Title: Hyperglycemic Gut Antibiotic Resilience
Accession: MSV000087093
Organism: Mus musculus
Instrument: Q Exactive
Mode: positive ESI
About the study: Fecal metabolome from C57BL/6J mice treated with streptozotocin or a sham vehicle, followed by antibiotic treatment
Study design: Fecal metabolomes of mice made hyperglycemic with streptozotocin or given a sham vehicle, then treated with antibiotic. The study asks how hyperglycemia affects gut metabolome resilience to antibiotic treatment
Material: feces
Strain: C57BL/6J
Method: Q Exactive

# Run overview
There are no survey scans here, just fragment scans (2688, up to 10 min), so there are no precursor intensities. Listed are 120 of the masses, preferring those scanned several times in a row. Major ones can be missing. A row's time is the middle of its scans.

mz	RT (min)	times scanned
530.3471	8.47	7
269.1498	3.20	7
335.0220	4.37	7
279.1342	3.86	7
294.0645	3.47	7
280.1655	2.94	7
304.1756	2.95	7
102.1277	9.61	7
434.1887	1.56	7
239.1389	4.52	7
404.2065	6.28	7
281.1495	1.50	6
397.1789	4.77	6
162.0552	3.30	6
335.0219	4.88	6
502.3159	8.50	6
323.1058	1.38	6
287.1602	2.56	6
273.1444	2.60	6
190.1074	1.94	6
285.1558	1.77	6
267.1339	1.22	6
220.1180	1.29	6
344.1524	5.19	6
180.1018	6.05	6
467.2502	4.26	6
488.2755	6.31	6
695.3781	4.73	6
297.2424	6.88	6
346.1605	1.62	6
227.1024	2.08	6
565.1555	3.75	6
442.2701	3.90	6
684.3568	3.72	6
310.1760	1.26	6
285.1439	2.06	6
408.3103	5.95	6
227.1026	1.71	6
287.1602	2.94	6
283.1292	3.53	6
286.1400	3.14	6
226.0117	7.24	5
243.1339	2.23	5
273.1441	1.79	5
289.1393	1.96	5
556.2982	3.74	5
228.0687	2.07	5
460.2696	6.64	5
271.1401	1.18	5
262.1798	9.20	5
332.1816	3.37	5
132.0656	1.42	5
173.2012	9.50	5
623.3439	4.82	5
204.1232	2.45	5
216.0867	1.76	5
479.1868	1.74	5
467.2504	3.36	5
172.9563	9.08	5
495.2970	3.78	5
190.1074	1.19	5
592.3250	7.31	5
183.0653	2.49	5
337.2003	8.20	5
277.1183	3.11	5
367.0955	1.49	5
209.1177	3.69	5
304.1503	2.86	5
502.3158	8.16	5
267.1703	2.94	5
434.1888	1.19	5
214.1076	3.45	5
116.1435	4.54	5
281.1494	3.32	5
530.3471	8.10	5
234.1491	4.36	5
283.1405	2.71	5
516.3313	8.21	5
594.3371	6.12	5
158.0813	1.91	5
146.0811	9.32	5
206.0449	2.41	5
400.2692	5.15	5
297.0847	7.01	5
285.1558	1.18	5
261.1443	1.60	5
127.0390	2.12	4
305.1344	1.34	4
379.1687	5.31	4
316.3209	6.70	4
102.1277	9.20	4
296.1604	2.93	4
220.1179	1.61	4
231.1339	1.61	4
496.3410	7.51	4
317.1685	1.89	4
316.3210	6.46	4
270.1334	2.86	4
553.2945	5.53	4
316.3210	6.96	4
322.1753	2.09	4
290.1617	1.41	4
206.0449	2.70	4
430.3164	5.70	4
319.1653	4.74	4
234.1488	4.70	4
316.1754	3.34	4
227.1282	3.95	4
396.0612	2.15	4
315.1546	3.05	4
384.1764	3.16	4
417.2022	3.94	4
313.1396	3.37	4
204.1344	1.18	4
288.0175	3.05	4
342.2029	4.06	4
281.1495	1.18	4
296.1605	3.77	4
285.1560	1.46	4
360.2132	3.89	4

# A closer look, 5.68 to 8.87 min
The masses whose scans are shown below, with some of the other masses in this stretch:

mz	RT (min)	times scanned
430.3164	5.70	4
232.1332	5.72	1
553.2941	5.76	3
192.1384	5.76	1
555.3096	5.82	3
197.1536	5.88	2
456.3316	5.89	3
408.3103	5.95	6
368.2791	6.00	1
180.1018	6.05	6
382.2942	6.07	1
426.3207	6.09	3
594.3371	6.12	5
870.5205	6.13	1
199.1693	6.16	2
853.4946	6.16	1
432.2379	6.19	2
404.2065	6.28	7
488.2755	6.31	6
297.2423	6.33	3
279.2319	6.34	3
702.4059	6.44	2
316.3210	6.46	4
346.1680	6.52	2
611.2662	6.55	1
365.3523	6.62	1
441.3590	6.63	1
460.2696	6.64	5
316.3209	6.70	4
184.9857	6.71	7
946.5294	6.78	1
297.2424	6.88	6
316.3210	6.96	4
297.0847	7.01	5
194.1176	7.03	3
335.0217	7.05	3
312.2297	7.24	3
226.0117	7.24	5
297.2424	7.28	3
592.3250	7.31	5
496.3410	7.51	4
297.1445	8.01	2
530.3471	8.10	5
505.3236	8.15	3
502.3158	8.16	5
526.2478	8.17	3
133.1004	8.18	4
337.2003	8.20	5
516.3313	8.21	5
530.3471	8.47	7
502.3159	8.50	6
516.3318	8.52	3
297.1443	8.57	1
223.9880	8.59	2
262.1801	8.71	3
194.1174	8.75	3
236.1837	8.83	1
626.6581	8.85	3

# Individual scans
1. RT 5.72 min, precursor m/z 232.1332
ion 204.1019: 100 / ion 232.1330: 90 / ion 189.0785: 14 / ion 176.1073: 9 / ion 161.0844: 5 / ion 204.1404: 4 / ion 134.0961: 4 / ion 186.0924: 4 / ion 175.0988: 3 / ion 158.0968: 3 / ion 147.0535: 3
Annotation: C14H18NO2+; most likely C14H17NO2 as [M+H]+. No structure assigned.
Peak assignments: 176.1073: C11H14NO+ (loss of C3H4O); 189.0785: C11H11NO2+•; 204.1019: C12H14NO2+ (loss of C2H4); 232.1330: C14H18NO2+ precursor
Candidates for C14H17NO2 [M+H]+, with the chance of each: 0.08 6-ethoxy-3-ethyl-2-methyl-1H-quinolin-4-one, CCOc1ccc2[nH]c(C)c(CC)c(=O)c2c1; 0.06 6-ethoxy-2-ethyl-3-methyl-1H-quinolin-4-one, CCOc1ccc2[nH]c(CC)c(C)c(=O)c2c1; 0.86 something else

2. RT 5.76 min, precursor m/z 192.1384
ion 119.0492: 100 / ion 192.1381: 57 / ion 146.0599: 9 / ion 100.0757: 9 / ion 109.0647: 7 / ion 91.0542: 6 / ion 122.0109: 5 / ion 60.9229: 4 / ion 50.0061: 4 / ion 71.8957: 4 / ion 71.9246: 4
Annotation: The ion is C12H18NO+.
Peak assignments: 91.0542: C7H7+; 100.0757: C5H10NO+ (loss of C7H8); 109.0647: C7H9O+ (loss of C5H9N); 119.0492: C8H7O+ (loss of C4H11N); 192.1381: C12H18NO+ precursor

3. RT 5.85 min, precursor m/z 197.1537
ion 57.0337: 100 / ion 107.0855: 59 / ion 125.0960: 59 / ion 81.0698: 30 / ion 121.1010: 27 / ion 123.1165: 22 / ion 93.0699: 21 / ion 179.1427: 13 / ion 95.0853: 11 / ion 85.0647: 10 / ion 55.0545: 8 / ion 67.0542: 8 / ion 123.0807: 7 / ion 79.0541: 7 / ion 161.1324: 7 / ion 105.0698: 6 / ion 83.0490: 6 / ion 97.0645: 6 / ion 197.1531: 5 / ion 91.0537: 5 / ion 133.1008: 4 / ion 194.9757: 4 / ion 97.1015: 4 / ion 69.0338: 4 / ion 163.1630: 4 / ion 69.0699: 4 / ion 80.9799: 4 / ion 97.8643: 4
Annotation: The ion is C12H21O2+.
Peak assignments: 55.0545: C4H7+; 57.0337: C3H5O+; 67.0542: C5H7+; 69.0338: C4H5O+; 69.0699: C5H9+; 79.0541: C6H7+; 81.0698: C6H9+; 83.0490: C5H7O+; 85.0647: C5H9O+; 91.0537: C7H7+; 93.0699: C7H9+; 95.0853: C7H11+; 97.0645: C6H9O+; 97.1015: C7H13+; 105.0698: C8H9+; 107.0855: C8H11+ (loss of C4H10O2); 121.1010: C9H13+ (loss of C3H8O2); 123.0807: C8H11O+ (loss of C4H10O); 123.1165: C9H15+ (loss of C3H6O2); 125.0960: C8H13O+ (loss of C4H8O); 133.1008: C10H13+; 161.1324: C12H17+ (loss of 2 H2O); 179.1427: C12H19O+ (loss of H2O); 197.1531: C12H21O2+ precursor

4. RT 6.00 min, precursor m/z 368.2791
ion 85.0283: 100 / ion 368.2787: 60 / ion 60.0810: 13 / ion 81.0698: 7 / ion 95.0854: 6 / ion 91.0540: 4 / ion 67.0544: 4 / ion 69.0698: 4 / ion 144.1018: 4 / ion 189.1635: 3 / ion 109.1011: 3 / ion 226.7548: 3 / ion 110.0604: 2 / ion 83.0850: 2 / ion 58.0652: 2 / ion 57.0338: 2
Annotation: The ion is C21H38NO4+.
Peak assignments: 60.0810: C3H10N+; 67.0544: C5H7+; 81.0698: C6H9+; 85.0283: C4H5O2+; 91.0540: C7H7+; 95.0854: C7H11+; 368.2787: C21H38NO4+ precursor

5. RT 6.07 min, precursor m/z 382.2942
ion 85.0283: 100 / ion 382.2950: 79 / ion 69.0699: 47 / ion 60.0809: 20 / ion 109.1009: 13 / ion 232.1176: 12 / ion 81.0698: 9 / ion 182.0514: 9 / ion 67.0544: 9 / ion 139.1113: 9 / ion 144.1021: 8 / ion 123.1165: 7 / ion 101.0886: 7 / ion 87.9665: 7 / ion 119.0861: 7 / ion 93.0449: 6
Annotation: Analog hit: CAR 14:1 | [M]+ | delta +12.0000 | +C. That gives C22H40NO4+. The scaffold is a hypothesis.
Peak assignments: 60.0809: C3H10N+; 67.0544: C5H7+; 69.0699: C5H9+; 81.0698: C6H9+; 85.0283: C4H5O2+; 119.0861: C9H11+; 123.1165: C9H15+; 139.1113: C9H15O+; 144.1021: C7H14NO2+; 382.2950: C22H40NO4+ precursor

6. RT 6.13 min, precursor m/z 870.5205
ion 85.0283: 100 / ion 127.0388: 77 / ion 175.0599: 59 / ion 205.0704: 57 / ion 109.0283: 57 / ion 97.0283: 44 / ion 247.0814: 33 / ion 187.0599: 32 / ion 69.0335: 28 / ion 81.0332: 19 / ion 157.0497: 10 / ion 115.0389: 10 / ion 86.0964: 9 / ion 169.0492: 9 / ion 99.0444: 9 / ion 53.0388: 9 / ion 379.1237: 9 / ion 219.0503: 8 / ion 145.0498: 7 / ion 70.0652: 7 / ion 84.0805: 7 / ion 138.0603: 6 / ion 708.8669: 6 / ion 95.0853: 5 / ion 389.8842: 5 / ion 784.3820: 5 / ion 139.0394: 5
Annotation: C45H76NO15+; most likely C45H72O15 as [M+NH4]+. No structure assigned. Class: Prenol lipids.
Peak assignments: 53.0388: C4H5+; 69.0335: C4H5O+; 81.0332: C5H5O+; 85.0283: C4H5O2+; 95.0853: C7H11+; 97.0283: C5H5O2+; 99.0444: C5H7O2+; 109.0283: C6H5O2+; 115.0389: C5H7O3+; 127.0388: C6H7O3+; 139.0394: C7H7O3+; 145.0498: C6H9O4+; 157.0497: C7H9O4+; 169.0492: C8H9O4+; 175.0599: C7H11O5+; 187.0599: C8H11O5+; 205.0704: C8H13O6+; 219.0503: C8H11O7+; 247.0814: C10H15O7+; 379.1237: C15H23O11+

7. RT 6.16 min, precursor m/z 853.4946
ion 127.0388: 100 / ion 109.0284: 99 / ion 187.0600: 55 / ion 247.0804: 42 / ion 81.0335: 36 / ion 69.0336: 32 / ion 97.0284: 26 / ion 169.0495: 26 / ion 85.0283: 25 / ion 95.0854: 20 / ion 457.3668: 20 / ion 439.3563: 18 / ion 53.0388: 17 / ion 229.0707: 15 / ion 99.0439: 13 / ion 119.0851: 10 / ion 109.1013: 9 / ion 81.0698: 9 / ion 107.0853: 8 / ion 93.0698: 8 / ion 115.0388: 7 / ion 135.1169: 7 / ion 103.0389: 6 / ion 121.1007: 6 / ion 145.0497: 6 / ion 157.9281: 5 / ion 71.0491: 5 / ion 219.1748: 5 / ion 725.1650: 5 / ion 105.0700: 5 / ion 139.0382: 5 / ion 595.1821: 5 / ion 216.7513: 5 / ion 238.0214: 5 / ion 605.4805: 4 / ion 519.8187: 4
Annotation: Elutes with scan 6, and the two masses fit one molecule, C45H72O15, as [M+NH4]+ there and [M+H]+ here. The ion is then C45H73O15+.
Peak assignments: 53.0388: C4H5+; 69.0336: C4H5O+; 71.0491: C4H7O+; 81.0335: C5H5O+; 81.0698: C6H9+; 85.0283: C4H5O2+; 93.0698: C7H9+; 95.0854: C7H11+; 97.0284: C5H5O2+; 99.0439: C5H7O2+; 103.0389: C4H7O3+; 105.0700: C8H9+; 107.0853: C8H11+; 109.0284: C6H5O2+; 109.1013: C8H13+; 115.0388: C5H7O3+; 119.0851: C9H11+; 121.1007: C9H13+; 127.0388: C6H7O3+; 135.1169: C10H15+; 139.0382: C7H7O3+; 145.0497: C6H9O4+; 169.0495: C8H9O4+; 187.0600: C8H11O5+; 219.1748: C15H23O+; 229.0707: C10H13O6+; 247.0804: C10H15O7+; 439.3563: C30H47O2+; 457.3668: C30H49O3+

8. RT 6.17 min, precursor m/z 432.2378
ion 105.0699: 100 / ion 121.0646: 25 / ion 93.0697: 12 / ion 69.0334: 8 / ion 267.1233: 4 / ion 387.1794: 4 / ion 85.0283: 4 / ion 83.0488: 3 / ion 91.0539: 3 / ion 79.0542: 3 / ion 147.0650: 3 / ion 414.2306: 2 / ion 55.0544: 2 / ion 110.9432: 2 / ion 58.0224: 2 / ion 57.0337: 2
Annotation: Best ion formula, uncertain: C24H34NO6+.
Peak assignments: 69.0334: C4H5O+; 93.0697: C7H9+; 105.0699: C8H9+; 121.0646: C8H9O+; 267.1233: C14H19O5+

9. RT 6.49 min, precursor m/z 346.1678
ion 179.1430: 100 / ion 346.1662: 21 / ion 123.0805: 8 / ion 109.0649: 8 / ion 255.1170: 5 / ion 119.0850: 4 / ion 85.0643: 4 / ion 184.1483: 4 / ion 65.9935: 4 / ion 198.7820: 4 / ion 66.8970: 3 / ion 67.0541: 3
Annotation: Best ion formula, uncertain: C16H28NO5S+.
Peak assignments: 109.0649: C7H9O+; 119.0850: C9H11+; 123.0805: C8H11O+; 179.1430: C12H19O+; 346.1662: C16H28NO5S+ precursor

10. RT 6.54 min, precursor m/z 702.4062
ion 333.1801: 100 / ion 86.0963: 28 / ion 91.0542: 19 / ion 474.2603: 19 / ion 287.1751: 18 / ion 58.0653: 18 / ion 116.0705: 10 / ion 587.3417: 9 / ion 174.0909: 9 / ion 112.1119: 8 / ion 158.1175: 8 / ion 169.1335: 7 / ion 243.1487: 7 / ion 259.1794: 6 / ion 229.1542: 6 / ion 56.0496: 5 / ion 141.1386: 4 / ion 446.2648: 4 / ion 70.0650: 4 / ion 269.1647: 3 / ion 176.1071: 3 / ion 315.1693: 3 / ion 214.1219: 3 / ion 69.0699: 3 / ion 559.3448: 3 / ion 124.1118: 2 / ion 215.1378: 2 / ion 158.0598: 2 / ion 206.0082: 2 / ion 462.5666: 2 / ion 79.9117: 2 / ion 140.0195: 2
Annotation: C36H56N5O9+; most likely C36H55N5O9 as [M+H]+. No structure assigned.
Peak assignments: 56.0496: C3H6N+; 58.0653: C3H8N+; 86.0963: C5H12N+; 91.0542: C7H7+; 112.1119: C7H14N+; 116.0705: C5H10NO2+; 158.1175: C8H16NO2+; 169.1335: C9H17N2O+; 174.0909: C11H12NO+; 229.1542: C11H21N2O3+; 243.1487: C15H19N2O+; 259.1794: C16H23N2O+; 287.1751: C17H23N2O2+; 333.1801: C18H25N2O4+; 474.2603: C25H36N3O6+; 587.3417: C31H47N4O7+

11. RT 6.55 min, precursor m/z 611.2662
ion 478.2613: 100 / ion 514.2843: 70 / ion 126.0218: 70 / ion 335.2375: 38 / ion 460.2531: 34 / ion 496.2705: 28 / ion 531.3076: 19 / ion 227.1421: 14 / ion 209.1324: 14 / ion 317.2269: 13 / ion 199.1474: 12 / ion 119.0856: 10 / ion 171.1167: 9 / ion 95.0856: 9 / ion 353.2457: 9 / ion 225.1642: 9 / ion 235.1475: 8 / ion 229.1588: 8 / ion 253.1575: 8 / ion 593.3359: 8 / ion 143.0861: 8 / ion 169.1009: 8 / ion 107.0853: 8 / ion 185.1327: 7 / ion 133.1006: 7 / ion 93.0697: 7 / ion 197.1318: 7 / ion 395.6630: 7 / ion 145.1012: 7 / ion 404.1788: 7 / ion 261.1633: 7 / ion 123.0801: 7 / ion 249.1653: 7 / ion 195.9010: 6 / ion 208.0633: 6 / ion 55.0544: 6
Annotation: C26H47N2O10S2+; most likely C26H43NO10S2 as [M+NH4]+. No structure assigned.
Peak assignments: 55.0544: C4H7+; 93.0697: C7H9+; 95.0856: C7H11+; 107.0853: C8H11+; 119.0856: C9H11+; 123.0801: C8H11O+; 126.0218: C2H8NO3S+; 133.1006: C10H13+; 143.0861: C11H11+; 145.1012: C11H13+; 169.1009: C13H13+; 171.1167: C13H15+; 185.1327: C14H17+; 197.1318: C15H17+; 199.1474: C15H19+; 208.0633: C7H14NO4S+; 225.1642: C17H21+; 227.1421: C16H19O+; 229.1588: C16H21O+; 514.2843: C26H44NO7S+ (loss of H3NO3S); 531.3076: C26H47N2O7S+ (loss of SO3)
Candidates for C26H43NO10S2 [M+NH4]+, with the chance of each: 0.06 CC(CCC(=O)NCCS(=O)(=O)O)C1CCC2C3C(=O)CC4CC(OS(=O)(=O)O)CCC4(C)C3CC(O)C12C (in silico); 0.04 CC(CCC(=O)NCCS(=O)(=O)O)C1CCC2C3C(OS(=O)(=O)O)CC4CC(=O)CCC4(C)C3CC(O)C12C (in silico); 0.90 something else

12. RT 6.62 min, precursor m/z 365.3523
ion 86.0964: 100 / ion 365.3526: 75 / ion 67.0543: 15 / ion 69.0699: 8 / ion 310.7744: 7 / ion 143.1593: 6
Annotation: C23H45N2O+; most likely C23H44N2O as [M+H]+. No structure assigned.
Peak assignments: 67.0543: C5H7+; 69.0699: C5H9+; 86.0964: C5H12N+; 365.3526: C23H45N2O+ precursor

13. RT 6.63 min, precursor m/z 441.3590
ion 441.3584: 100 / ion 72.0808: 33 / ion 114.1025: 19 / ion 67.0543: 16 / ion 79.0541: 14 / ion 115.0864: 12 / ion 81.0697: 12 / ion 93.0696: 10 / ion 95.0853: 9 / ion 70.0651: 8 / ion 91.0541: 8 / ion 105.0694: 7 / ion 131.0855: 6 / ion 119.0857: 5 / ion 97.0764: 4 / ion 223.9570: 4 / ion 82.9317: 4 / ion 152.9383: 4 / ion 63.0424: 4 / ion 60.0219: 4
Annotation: C27H45N4O+; most likely C27H44N4O as [M+H]+. No structure assigned.
Peak assignments: 67.0543: C5H7+; 70.0651: C4H8N+; 72.0808: C4H10N+; 79.0541: C6H7+; 81.0697: C6H9+; 91.0541: C7H7+; 93.0696: C7H9+; 95.0853: C7H11+; 97.0764: C5H9N2+; 105.0694: C8H9+; 114.1025: C5H12N3+; 115.0864: C5H11N2O+; 119.0857: C9H11+; 131.0855: C10H11+; 441.3584: C27H45N4O+ precursor

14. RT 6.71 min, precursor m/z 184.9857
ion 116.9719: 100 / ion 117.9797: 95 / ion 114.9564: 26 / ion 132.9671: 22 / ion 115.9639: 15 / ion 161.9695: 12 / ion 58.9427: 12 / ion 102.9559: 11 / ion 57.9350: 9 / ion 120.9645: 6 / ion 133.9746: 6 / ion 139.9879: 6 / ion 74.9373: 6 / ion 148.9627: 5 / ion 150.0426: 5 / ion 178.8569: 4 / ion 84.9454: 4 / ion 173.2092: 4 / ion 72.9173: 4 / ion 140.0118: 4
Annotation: Likely inorganic or metal-containing ion.

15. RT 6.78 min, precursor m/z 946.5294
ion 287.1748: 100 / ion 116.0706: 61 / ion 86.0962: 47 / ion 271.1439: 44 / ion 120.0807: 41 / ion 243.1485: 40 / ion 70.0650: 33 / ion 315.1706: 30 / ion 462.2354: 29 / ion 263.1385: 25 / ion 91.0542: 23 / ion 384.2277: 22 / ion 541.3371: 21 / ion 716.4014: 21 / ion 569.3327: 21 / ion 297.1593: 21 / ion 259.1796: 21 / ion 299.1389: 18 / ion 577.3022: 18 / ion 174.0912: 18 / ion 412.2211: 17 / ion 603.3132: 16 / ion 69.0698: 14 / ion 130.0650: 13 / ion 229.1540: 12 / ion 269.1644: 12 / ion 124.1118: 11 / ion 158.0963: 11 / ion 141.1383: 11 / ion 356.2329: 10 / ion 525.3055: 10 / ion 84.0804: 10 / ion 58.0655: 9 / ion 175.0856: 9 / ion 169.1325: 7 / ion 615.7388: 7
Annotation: Small ions: 158.0963 C11H12N+, 141.1383 C8H17N2+, 130.0650 C9H8N+, 124.1118 C8H14N+, 120.0807 C8H10N+, 116.0706 C5H10NO2+, 91.0542 C7H7+, 86.0962 C5H12N+, 84.0804 C5H10N+, 70.0650 C4H8N+, 69.0698 C5H9+, 58.0655 C3H8N+. No confident formula. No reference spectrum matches.

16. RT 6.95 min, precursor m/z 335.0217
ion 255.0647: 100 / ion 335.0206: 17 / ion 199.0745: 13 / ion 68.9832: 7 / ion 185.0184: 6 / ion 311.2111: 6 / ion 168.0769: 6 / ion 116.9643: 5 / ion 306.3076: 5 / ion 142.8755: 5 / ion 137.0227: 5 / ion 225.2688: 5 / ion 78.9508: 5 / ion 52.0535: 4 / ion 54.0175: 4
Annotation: Mass differences fit SO3 to 255.0647. Ranked ion formulas (unconfirmed): C15H11O7S+ 0.37. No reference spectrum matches.

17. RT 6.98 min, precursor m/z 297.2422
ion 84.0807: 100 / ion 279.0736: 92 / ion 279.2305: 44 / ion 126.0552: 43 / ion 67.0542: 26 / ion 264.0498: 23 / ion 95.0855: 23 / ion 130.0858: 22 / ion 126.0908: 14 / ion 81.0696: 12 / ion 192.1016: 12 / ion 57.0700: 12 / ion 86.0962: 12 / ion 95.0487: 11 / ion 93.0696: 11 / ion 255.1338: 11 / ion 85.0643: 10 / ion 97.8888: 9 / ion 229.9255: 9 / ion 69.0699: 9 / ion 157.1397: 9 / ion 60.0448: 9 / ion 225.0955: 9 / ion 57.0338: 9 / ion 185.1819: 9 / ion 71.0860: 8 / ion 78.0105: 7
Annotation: Mass differences fit H2O to 279.2305. Small ions: 95.0855 C7H11+, 93.0696 C7H9+, 86.0962 C5H12N+, 84.0807 C5H10N+, 81.0696 C6H9+, 71.0860 C5H11+, 69.0699 C5H9+, 67.0542 C5H7+, 60.0448 C2H6NO+, 57.0700 C4H9+, 57.0338 C3H5O+. No confident formula. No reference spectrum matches.

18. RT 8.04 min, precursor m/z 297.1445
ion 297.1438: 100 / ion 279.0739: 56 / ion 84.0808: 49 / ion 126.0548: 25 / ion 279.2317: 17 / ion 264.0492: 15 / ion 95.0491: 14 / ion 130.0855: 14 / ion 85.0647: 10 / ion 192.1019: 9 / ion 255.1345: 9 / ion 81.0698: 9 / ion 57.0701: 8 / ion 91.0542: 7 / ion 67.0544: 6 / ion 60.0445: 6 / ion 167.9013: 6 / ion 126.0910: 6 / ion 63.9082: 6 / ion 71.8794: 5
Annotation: C14H21N2O5+; most likely C14H20N2O5 as [M+H]+. No structure assigned.
Peak assignments: 57.0701: C4H9+; 60.0445: C2H6NO+; 67.0544: C5H7+; 81.0698: C6H9+; 84.0808: C5H10N+; 85.0647: C5H9O+; 91.0542: C7H7+; 95.0491: C6H7O+; 126.0548: C6H8NO2+; 126.0910: C7H12NO+; 130.0855: C6H12NO2+; 192.1019: C11H14NO2+; 255.1345: C12H19N2O4+ (loss of C2H2O); 297.1438: C14H21N2O5+ precursor
Candidates for C14H20N2O5 [M+H]+, with the chance of each: 0.10 CC(=O)NC(CCCCn1ccc(=O)c(O)c1C)C(=O)O (in silico); 0.07 CC(=O)NC(CCCCn1cc(O)c(=O)cc1C)C(=O)O (in silico); 0.83 something else

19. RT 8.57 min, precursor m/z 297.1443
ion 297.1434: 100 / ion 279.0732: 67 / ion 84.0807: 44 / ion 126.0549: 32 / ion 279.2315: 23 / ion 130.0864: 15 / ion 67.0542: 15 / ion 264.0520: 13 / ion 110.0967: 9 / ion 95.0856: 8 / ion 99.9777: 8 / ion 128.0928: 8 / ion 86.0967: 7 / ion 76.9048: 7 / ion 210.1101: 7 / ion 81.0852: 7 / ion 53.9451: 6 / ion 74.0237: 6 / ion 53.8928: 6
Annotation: Best ion formula, uncertain: C14H21N2O5+. This spectrum alone may not be enough to confirm it.

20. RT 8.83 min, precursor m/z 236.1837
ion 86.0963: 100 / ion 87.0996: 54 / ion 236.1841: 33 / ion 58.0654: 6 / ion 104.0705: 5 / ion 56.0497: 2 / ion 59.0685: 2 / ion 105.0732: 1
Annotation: Small ions: 104.0705 C4H10NO2+, 86.0963 C5H12N+. No confident formula. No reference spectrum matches.

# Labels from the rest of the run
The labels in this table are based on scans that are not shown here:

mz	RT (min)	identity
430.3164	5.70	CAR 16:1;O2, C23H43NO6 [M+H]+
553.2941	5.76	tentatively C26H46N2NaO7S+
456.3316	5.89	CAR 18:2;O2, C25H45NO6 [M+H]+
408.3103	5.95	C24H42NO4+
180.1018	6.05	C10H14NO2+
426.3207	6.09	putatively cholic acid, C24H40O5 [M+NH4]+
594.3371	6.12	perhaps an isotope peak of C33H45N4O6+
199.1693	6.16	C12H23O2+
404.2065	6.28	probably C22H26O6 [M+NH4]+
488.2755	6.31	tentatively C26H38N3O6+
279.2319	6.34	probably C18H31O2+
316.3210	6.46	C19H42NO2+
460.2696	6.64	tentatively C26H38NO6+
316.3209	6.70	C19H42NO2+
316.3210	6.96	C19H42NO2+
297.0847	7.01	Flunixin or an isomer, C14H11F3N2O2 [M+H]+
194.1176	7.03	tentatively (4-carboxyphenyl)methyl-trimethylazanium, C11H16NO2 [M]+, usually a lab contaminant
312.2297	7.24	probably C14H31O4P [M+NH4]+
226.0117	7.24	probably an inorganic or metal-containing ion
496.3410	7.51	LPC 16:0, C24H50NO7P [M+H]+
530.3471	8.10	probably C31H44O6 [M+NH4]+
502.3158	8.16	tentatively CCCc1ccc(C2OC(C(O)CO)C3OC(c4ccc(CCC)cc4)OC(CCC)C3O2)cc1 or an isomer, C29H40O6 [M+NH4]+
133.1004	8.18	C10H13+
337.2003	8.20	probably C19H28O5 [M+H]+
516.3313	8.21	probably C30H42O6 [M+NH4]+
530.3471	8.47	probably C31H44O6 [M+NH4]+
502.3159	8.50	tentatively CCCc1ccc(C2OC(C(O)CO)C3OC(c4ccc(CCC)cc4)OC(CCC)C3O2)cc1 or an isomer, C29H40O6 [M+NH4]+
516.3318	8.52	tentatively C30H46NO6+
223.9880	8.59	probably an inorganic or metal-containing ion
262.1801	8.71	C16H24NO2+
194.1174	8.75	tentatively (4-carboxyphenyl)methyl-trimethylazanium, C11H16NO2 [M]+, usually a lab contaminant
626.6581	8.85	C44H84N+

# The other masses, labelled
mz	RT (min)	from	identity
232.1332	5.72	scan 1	probably C14H17NO2 [M+H]+
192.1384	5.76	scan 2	C12H18NO+
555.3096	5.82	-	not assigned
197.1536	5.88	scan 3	C12H21O2+
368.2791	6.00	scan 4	C21H38NO4+
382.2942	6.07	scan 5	C22H40NO4+
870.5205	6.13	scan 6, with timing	probably [M+NH4]+ of the molecule that gives 853.4946 (C45H72O15)
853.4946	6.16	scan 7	probably C45H72O15 [M+H]+
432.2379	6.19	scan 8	tentatively C24H34NO6+
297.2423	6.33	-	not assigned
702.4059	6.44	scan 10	probably C36H55N5O9 [M+H]+
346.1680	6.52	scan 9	tentatively C16H28NO5S+
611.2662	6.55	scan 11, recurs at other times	probably C26H43NO10S2 [M+NH4]+ (perhaps background, or a peak's tail)
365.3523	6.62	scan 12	probably C23H44N2O [M+H]+
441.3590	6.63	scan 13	probably C27H44N4O [M+H]+
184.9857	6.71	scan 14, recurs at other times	probably an inorganic or metal-containing ion (perhaps background, or a peak's tail)
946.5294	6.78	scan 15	not assigned
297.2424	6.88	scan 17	not assigned
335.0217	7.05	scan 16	not assigned
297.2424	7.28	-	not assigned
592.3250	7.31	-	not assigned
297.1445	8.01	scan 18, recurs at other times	probably C14H20N2O5 [M+H]+ (perhaps background, or a peak's tail)
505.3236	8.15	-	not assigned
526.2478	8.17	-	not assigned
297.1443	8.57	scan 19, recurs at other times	tentatively C14H21N2O5+ (perhaps background, or a peak's tail)
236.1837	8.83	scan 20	not assigned

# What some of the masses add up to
- At 6.16 min, 2 masses probably come from one molecule, C45H72O15: 853.4946 [M+H]+ and 870.5205 [M+NH4]+.